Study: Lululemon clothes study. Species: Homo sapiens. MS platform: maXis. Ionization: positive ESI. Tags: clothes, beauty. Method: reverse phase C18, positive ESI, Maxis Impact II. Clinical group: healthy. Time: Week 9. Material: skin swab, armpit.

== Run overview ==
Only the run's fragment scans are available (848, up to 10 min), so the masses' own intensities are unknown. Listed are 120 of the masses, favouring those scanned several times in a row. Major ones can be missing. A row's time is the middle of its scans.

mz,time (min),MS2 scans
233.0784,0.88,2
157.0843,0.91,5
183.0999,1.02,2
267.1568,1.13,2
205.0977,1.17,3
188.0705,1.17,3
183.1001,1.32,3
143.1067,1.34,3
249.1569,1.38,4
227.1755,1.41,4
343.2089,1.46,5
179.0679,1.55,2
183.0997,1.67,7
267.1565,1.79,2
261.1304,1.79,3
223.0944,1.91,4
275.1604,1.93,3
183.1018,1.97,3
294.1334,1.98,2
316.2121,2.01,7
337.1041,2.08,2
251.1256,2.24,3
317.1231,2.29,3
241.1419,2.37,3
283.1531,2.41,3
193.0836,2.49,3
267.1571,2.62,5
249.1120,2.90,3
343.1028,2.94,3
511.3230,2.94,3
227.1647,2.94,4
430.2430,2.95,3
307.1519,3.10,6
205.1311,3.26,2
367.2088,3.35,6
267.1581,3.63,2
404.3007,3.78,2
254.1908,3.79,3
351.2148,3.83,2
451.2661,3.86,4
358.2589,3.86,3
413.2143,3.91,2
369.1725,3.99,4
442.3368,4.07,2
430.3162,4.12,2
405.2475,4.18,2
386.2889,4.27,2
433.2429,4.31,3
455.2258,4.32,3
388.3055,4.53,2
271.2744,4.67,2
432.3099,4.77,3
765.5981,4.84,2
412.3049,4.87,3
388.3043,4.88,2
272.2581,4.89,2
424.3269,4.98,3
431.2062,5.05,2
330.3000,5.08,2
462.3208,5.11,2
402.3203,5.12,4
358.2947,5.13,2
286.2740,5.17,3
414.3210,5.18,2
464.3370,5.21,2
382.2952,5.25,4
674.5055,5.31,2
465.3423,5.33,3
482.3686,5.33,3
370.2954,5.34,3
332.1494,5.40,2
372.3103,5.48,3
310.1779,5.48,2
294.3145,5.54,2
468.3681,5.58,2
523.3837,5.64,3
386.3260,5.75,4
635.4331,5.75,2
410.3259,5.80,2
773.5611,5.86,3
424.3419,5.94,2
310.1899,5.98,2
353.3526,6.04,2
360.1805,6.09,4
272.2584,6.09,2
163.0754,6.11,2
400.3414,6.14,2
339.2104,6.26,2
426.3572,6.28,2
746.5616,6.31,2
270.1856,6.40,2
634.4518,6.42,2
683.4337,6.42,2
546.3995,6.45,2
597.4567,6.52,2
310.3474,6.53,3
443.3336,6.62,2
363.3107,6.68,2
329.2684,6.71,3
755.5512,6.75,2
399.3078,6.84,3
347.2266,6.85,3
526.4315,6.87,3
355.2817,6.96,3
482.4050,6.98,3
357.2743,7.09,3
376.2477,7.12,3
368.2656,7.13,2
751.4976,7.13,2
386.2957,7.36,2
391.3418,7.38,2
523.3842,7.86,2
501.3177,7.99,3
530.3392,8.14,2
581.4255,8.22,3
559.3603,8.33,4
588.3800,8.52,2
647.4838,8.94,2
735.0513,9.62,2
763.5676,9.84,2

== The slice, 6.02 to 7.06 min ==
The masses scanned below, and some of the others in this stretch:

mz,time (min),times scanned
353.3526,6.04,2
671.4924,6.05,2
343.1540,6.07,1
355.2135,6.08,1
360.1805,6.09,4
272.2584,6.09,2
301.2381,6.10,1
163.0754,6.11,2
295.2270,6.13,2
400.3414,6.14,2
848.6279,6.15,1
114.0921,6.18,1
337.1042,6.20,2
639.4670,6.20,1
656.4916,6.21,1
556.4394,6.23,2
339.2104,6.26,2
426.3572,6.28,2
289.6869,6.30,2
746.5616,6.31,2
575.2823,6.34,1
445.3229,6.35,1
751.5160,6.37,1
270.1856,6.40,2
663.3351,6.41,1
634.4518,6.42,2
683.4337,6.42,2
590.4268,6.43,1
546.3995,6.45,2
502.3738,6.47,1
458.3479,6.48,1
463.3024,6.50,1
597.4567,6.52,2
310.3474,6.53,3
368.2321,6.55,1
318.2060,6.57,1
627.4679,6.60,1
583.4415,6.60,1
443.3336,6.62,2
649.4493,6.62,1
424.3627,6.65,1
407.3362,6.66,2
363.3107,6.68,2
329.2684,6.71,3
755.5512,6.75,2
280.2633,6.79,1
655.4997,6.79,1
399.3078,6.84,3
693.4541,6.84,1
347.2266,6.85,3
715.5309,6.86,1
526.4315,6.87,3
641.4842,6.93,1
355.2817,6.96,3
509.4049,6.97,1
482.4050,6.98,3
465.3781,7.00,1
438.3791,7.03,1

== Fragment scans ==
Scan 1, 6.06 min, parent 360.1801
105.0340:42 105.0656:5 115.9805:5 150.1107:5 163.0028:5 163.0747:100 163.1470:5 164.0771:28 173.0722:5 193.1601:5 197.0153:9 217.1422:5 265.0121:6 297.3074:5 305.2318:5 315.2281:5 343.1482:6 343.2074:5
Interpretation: Ion formula C20H26NO5+; adduct and structure open. A better scan would help confirm this. Estimated probability 0.93.
Peak assignments: 105.0340 C7H5O+ | 150.1107 C6H16NO3+ | 163.0747 C10H11O2+ | 163.1470 C12H19+ | 193.1601 C13H21O+ | 217.1422 C11H21O4+

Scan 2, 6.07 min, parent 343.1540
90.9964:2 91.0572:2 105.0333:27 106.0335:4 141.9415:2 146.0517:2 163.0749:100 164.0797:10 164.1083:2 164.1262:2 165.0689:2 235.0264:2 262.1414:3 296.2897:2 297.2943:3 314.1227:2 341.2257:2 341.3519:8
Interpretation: [M+H]+ of C20H22O5; best candidate, uncertain: Di(propylene glycol) dibenzoate, CC(COCC(C)OC(=O)c1ccccc1)OC(=O)c1ccccc1. A better scan would help confirm this. Estimated probability 0.50.
Chance of each structure for C20H22O5 [M+H]+: Di(propylene glycol) dibenzoate, CC(COCC(C)OC(=O)c1ccccc1)OC(=O)c1ccccc1 0.50 | 2-(2-benzoyloxypropoxy)propyl benzoate, CC(COC(=O)c1ccccc1)OCC(C)OC(=O)c1ccccc1 0.06 | 3-(3-benzoyloxypropoxy)propyl benzoate, O=C(OCCCOCCCOC(=O)c1ccccc1)c1ccccc1 0.06 | 3-(2-benzoyloxypropoxy)propyl benzoate, CC(COCCCOC(=O)c1ccccc1)OC(=O)c1ccccc1 0.03 | other 0.35
Peak assignments: 105.0333 C7H5O+ | 163.0749 C10H11O2+

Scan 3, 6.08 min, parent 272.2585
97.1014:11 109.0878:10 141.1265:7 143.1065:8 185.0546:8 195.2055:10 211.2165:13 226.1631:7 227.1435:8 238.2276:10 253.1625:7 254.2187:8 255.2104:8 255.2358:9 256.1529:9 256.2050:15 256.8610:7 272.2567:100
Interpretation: Ion formula C16H34NO2+; adduct and structure open.

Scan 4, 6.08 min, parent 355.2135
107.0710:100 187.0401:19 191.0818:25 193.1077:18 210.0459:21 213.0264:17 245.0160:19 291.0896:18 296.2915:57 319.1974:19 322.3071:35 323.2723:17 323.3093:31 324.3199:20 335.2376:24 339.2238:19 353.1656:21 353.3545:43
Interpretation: Ion formula probably C16H35O6S+. A better scan would help confirm this. Some main peaks are unassigned, so the spectrum may be mixed.

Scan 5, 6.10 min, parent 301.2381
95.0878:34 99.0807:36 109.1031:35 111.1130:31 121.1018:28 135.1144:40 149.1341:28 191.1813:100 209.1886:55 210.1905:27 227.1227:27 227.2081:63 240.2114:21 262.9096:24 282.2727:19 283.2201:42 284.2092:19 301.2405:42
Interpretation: Ion formula probably C17H33O4+. A better scan would help confirm this. Some main peaks are unassigned, so the spectrum may be mixed.

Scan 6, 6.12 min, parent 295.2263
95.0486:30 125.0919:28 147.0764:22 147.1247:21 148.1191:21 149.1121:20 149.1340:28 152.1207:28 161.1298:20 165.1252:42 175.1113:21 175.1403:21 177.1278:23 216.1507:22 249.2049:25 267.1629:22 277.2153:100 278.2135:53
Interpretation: Ion formula probably C18H31O3+. Some main peaks are unassigned, so the spectrum may be mixed.

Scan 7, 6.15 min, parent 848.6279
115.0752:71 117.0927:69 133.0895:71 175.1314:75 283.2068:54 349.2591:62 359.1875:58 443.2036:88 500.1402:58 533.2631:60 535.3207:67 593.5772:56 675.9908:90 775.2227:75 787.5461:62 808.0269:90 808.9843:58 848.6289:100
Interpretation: Ion formula probably C42H90NO15+. Another ion of the same compound would help confirm this.

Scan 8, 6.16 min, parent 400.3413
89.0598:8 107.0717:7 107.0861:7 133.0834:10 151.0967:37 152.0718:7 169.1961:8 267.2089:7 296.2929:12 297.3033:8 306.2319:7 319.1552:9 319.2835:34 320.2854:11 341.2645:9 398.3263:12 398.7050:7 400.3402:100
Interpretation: Ion formula probably C23H46NO4+.

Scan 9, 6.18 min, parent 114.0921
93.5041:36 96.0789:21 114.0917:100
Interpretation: Ion formula C6H12NO+; adduct and structure open. A better scan would help confirm this.

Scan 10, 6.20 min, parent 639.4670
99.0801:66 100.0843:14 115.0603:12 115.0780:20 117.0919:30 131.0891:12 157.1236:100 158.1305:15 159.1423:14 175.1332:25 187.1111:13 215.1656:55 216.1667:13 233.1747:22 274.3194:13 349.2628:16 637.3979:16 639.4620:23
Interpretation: Ion formula probably C33H67O11+. Estimated probability 0.58.
Chance of each structure: PPG (11), CC(O)COC(C)COC(C)COC(C)COC(C)COC(C)COC(C)COC(C)COC(C)COC(C)COC(C)CO as [M+H-H2O]+ 0.16 | CCC(C)(C)C(=O)OCC(C)OCC(C)OCC(C)OCC(C)OCC(C)OCC(C)OCC(C)OCC(C)OCC(C)O as [M+H]+ 0.03 | other 0.81
Peak assignments: 99.0801 C6H11O+ | 117.0919 C6H13O2+ | 157.1236 C9H17O2+ | 175.1332 C9H19O3+ | 187.1111 C13H15O+ | 215.1656 C12H23O3+ | 233.1747 C12H25O4+ | 349.2628 C18H37O6+ | 639.4620 C33H67O11+ (precursor)

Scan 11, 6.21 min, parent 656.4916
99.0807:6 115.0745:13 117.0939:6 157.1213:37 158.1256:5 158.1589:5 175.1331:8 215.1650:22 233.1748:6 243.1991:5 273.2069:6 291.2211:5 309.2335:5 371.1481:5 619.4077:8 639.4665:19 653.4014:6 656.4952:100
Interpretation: Ion C33H70NO11+, likely [M+NH4]+ of C33H66O11; structure open. A better scan would help confirm this. Estimated probability 0.88.
Peak assignments: 99.0807 C6H11O+ | 115.0745 C6H11O2+ | 157.1213 C9H17O2+ | 175.1331 C9H19O3+ | 215.1650 C12H23O3+ | 233.1748 C12H25O4+ | 273.2069 C15H29O4+ | 639.4665 C33H67O11+ (loss of NH3) | 656.4952 C33H70NO11+ (precursor)

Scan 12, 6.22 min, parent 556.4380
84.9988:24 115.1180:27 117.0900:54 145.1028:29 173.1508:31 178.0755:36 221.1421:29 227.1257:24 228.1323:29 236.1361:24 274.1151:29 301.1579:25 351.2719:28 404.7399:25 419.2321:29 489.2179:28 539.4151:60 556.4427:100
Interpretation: Ion formula C28H62NO9+; adduct and structure open. A better scan would help confirm this.

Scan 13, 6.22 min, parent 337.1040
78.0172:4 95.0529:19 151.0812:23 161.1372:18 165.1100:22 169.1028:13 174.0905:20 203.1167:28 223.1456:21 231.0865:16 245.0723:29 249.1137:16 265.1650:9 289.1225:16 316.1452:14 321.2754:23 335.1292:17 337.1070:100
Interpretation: Ion formula probably C18H18NaO5+. Another ion of the same compound would help confirm this.

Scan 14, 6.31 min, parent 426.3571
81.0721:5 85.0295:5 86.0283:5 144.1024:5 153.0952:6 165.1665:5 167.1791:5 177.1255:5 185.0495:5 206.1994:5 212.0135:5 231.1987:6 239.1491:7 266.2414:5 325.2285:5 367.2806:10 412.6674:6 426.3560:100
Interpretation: Level 3: CAR 18:1 | C25H47NO4 | [M+H]+.
Peak assignments: 85.0295 C4H5O2+ | 144.1024 C7H14NO2+ | 167.1791 C12H23+ | 177.1255 C12H17O+ | 367.2806 C22H39O4+ (loss of C3H9N) | 426.3560 C25H48NO4+ (precursor)

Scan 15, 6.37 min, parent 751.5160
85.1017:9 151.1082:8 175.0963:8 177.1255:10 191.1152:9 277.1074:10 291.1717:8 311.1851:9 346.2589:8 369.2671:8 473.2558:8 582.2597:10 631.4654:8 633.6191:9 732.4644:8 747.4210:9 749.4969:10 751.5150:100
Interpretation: Ion formula probably C37H76NaO13+. Another ion of the same compound would help confirm this.

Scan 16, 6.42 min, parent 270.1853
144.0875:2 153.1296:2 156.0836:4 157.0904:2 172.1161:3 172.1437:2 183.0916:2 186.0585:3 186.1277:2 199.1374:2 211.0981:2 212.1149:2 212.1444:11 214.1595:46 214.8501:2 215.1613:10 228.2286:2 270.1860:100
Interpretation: Ion C18H24NO+, likely [M+H]+ of C18H23NO; structure open. A better scan would help confirm this. Estimated probability 0.90.
Peak assignments: 186.1277 C13H16N+ (loss of C5H8O) | 212.1444 C15H18N+ (loss of C3H6O) | 214.1595 C15H20N+ (loss of C3H4O) | 270.1860 C18H24NO+ (precursor)

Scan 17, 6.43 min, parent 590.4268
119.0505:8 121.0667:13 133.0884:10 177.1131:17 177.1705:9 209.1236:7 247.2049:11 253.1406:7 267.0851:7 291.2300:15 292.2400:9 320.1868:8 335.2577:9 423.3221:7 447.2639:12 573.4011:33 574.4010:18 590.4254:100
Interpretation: Ion formula probably C31H60NO9+. Estimated probability 0.75.
Peak assignments: 119.0505 C8H7O+ | 121.0667 C8H9O+ | 247.2049 C17H27O+ | 253.1406 C14H21O4+ | 267.0851 C13H15O6+ | 291.2300 C19H31O2+ | 320.1868 C18H26NO4+ | 447.2639 C22H39O9+ | 573.4011 C31H57O9+ (loss of NH3) | 574.4010 C30H56NO9+ (loss of CH4) | 590.4254 C31H60NO9+ (precursor)

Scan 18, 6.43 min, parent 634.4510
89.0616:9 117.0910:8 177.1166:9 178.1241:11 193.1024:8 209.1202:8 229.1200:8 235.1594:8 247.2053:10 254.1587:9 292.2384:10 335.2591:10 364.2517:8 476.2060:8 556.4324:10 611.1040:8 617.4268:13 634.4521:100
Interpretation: Ion formula probably C33H64NO10+. Estimated probability 0.90.
Peak assignments: 89.0616 C4H9O2+ | 117.0910 C6H13O2+ | 178.1241 C11H16NO+ | 193.1024 C15H13+ | 229.1200 C15H17O2+ | 247.2053 C17H27O+ | 254.1587 C10H24NO6+ | 335.2591 C21H35O3+ | 617.4268 C33H61O10+ (loss of NH3) | 634.4521 C33H64NO10+ (precursor)

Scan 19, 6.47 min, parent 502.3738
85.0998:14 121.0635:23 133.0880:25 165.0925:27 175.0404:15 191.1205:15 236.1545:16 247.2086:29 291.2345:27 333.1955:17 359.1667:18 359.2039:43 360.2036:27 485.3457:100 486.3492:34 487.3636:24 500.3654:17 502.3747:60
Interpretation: Ion formula probably C27H52NO7+. Estimated probability 0.60.
Peak assignments: 85.0998 C6H13+ | 121.0635 C8H9O+ | 165.0925 C10H13O2+ | 175.0404 C10H7O3+ | 247.2086 C17H27O+ | 359.2039 C18H31O7+ | 360.2036 C17H30NO7+ | 485.3457 C27H49O7+ (loss of NH3) | 502.3747 C27H52NO7+ (precursor)

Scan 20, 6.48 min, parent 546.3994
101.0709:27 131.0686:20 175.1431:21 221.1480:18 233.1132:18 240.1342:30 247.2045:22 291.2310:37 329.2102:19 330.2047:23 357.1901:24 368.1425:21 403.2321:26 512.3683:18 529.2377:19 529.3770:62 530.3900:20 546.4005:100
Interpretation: Ion formula probably C29H56NO8+. Estimated probability 0.58.
Peak assignments: 131.0686 C6H11O3+ | 247.2045 C17H27O+ | 291.2310 C19H31O2+ | 403.2321 C20H35O8+ | 529.3770 C29H53O8+ (loss of NH3) | 546.4005 C29H56NO8+ (precursor)

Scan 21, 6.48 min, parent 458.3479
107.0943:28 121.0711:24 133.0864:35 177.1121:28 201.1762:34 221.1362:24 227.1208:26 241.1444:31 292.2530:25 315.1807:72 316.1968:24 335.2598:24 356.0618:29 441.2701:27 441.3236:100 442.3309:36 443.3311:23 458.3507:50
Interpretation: Neutral losses: NH3 to 441.3236. No formula scored well. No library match.

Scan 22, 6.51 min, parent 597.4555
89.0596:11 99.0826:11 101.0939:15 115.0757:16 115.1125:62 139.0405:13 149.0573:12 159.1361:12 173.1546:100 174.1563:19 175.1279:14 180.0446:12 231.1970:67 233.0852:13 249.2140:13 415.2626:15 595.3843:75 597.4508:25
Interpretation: Ion formula probably C31H65O10+. Estimated probability 0.60.
Chance of each structure for C31H64O10 [M+H]+: CCCCOC(C)COC(C)COC(C)COC(C)COC(C)COC(C)COC(C)COC(C)COC(C)CO 0.20 | CCCCOCC(C)OCC(C)OCC(C)OCC(C)OCC(C)OCC(C)OCC(C)OCC(C)OCC(C)O 0.18 | other 0.62
Peak assignments: 89.0596 C4H9O2+ | 115.0757 C6H11O2+ | 115.1125 C7H15O+ | 139.0405 C7H7O3+ | 173.1546 C10H21O2+ | 231.1970 C13H27O3+ | 597.4508 C31H65O10+ (precursor)

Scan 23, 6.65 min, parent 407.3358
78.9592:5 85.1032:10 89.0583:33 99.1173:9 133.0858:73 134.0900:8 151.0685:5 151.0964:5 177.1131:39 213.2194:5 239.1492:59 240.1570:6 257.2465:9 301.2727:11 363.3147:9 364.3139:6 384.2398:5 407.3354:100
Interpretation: Tentative: Laureth-5 (C22H46O6, [M+H]+), C(CCCCCCCCCCC)OCCOCCOCCOCCOCCO, or a close isomer. Chain, branch and double-bond positions are not determined.
Peak assignments: 99.1173 C7H15+ | 151.0964 C6H15O4+ | 239.1492 C10H23O6+ | 407.3354 C22H47O6+ (precursor)

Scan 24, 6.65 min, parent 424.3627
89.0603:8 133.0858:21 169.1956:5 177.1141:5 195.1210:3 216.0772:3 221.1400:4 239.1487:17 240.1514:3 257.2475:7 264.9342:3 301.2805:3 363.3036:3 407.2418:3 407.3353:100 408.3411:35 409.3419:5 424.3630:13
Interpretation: Elutes with scan 23, and the two masses fit one molecule, C22H46O6, as [M+H]+ there and [M+NH4]+ here. [M+NH4]+ of C22H46O6; probably Laureth-5, CCCCCCCCCCCCOCCOCCOCCOCCOCCO or a near isomer. Estimated probability 0.79.
Peak assignments: 169.1956 C12H25+ | 239.1487 C10H23O6+ | 407.3353 C22H47O6+ (loss of NH3) | 424.3630 C22H50NO6+ (precursor)

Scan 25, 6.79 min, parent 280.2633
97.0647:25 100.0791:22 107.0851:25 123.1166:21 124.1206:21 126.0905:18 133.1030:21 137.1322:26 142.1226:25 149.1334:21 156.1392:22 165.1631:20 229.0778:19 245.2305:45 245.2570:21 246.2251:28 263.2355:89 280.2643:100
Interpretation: Ion formula C18H34NO+; adduct and structure open. Estimated probability 0.94.
Peak assignments: 97.0647 C6H9O+ | 107.0851 C8H11+ | 123.1166 C9H15+ | 126.0905 C7H12NO+ | 133.1030 C10H13+ | 137.1322 C10H17+ | 142.1226 C8H16NO+ | 149.1334 C11H17+ | 156.1392 C9H18NO+ | 165.1631 C12H21+ | 263.2355 C18H31O+ (loss of NH3) | 280.2643 C18H34NO+ (precursor)

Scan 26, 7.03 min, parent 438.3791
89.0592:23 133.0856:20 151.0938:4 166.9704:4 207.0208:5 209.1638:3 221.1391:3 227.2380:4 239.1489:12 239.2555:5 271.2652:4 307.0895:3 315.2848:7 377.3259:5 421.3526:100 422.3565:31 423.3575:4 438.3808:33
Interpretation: Ion C23H52NO6+, likely [M+NH4]+ of C23H48O6; structure open. Estimated probability 0.93.
Chance of each structure for C23H48O6 [M+NH4]+: 2-[2-[2-[2-(2-tridecoxyethoxy)ethoxy]ethoxy]ethoxy]ethanol, CCCCCCCCCCCCCOCCOCCOCCOCCOCCO 0.37 | CCCCCCCCCCC(C)COCCOCCOCCOCCOCCO (in silico) 0.03 | other 0.60
Peak assignments: 239.1489 C10H23O6+ | 377.3259 C21H45O5+ (loss of C2H7NO) | 421.3526 C23H49O6+ (loss of NH3) | 438.3808 C23H52NO6+ (precursor)

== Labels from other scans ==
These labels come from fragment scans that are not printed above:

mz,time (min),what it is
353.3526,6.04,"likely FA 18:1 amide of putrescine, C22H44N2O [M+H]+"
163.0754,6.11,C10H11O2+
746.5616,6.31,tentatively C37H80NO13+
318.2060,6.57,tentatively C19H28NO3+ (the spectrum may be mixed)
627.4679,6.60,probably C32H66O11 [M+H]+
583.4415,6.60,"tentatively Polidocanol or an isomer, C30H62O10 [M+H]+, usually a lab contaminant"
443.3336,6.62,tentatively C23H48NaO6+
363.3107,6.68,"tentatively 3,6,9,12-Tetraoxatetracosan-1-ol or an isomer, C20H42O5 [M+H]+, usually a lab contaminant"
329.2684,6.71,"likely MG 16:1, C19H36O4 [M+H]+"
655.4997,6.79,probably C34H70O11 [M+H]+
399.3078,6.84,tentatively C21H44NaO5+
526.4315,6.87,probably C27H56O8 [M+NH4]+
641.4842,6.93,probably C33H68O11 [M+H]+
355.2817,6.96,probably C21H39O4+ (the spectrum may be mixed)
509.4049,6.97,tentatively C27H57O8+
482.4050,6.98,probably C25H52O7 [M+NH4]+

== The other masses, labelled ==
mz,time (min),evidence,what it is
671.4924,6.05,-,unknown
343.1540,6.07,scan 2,"tentatively Di(propylene glycol) dibenzoate, C20H22O5 [M+H]+, usually a lab contaminant"
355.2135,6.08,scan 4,tentatively C16H35O6S+ (the spectrum may be mixed)
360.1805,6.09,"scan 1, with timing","probably [M+NH4]+ of the molecule that gives 343.1540 (tentatively Di(propylene glycol) dibenzoate), usually a lab contaminant"
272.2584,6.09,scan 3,probably C16H34NO2+
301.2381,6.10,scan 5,tentatively C17H33O4+ (the spectrum may be mixed)
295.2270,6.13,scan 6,tentatively C18H31O3+ (the spectrum may be mixed)
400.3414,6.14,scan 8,tentatively C23H46NO4+
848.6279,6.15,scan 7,tentatively C42H90NO15+
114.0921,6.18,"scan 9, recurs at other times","probably C6H12NO+ (perhaps background, or a peak's tail)"
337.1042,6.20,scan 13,tentatively C18H18NaO5+
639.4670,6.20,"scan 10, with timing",probably [M+H]+ of the molecule that gives 656.4916 (C33H66O11)
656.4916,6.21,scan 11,probably C33H66O11 [M+NH4]+
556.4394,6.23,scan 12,probably C28H62NO9+
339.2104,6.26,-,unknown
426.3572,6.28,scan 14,"CAR 18:1, C25H47NO4 [M+H]+"
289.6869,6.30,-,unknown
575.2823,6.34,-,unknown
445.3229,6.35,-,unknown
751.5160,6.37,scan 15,tentatively C37H76NaO13+
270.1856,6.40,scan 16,probably C18H23NO [M+H]+
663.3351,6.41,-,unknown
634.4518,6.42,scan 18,"tentatively C33H64NO10+, in a PEG-type series, so probably a contaminant"
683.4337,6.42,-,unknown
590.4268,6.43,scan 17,"tentatively C31H60NO9+, in a PEG-type series, so probably a contaminant"
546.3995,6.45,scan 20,"tentatively C29H56NO8+, in a PEG-type series, so probably a contaminant"
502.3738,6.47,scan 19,"tentatively C27H52NO7+, in a PEG-type series, so probably a contaminant"
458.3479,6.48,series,"likely a PEG-type polymer or detergent, one of a series 44.026 Da apart in neutral mass"
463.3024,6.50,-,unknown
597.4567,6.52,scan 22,tentatively C31H65O10+
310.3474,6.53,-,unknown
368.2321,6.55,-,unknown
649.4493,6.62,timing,probably [M+Na]+ of the molecule that gives 627.4679 (C32H66O11)
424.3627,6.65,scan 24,"likely Laureth-5 or an isomer, C22H46O6 [M+NH4]+, usually a lab contaminant"
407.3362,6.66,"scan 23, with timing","probably [M+H]+ of the molecule that gives 424.3627 (likely Laureth-5 or an isomer), usually a lab contaminant"
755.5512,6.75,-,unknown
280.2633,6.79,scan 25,C18H34NO+
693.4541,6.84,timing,probably [M+K]+ of the molecule that gives 655.4997 (C34H70O11)
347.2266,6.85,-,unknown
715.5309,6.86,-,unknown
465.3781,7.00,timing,probably [M+H]+ of the molecule that gives 482.4050 (C25H52O7)
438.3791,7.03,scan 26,probably C23H48O6 [M+NH4]+

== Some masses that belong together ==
- At 6.07 min, 2 masses probably come from one molecule, tentatively Di(propylene glycol) dibenzoate (C20H22O5), usually a lab contaminant: 343.1540 [M+H]+ and 360.1805 [M+NH4]+.
- At 6.21 min, 2 masses probably come from one molecule, C33H66O11: 656.4916 [M+NH4]+ and 639.4670 [M+H]+.
- At 6.60 min, 2 masses probably come from one molecule, C32H66O11: 627.4679 [M+H]+ and 649.4493 [M+Na]+.
- At 6.65 min, 2 masses probably come from one molecule, likely Laureth-5 or an isomer (C22H46O6), usually a lab contaminant: 424.3627 [M+NH4]+ and 407.3362 [M+H]+.
- At 6.79 min, 2 masses probably come from one molecule, C34H70O11: 655.4997 [M+H]+ and 693.4541 [M+K]+.
- At 6.98 min, 2 masses probably come from one molecule, C25H52O7: 482.4050 [M+NH4]+ and 465.3781 [M+H]+.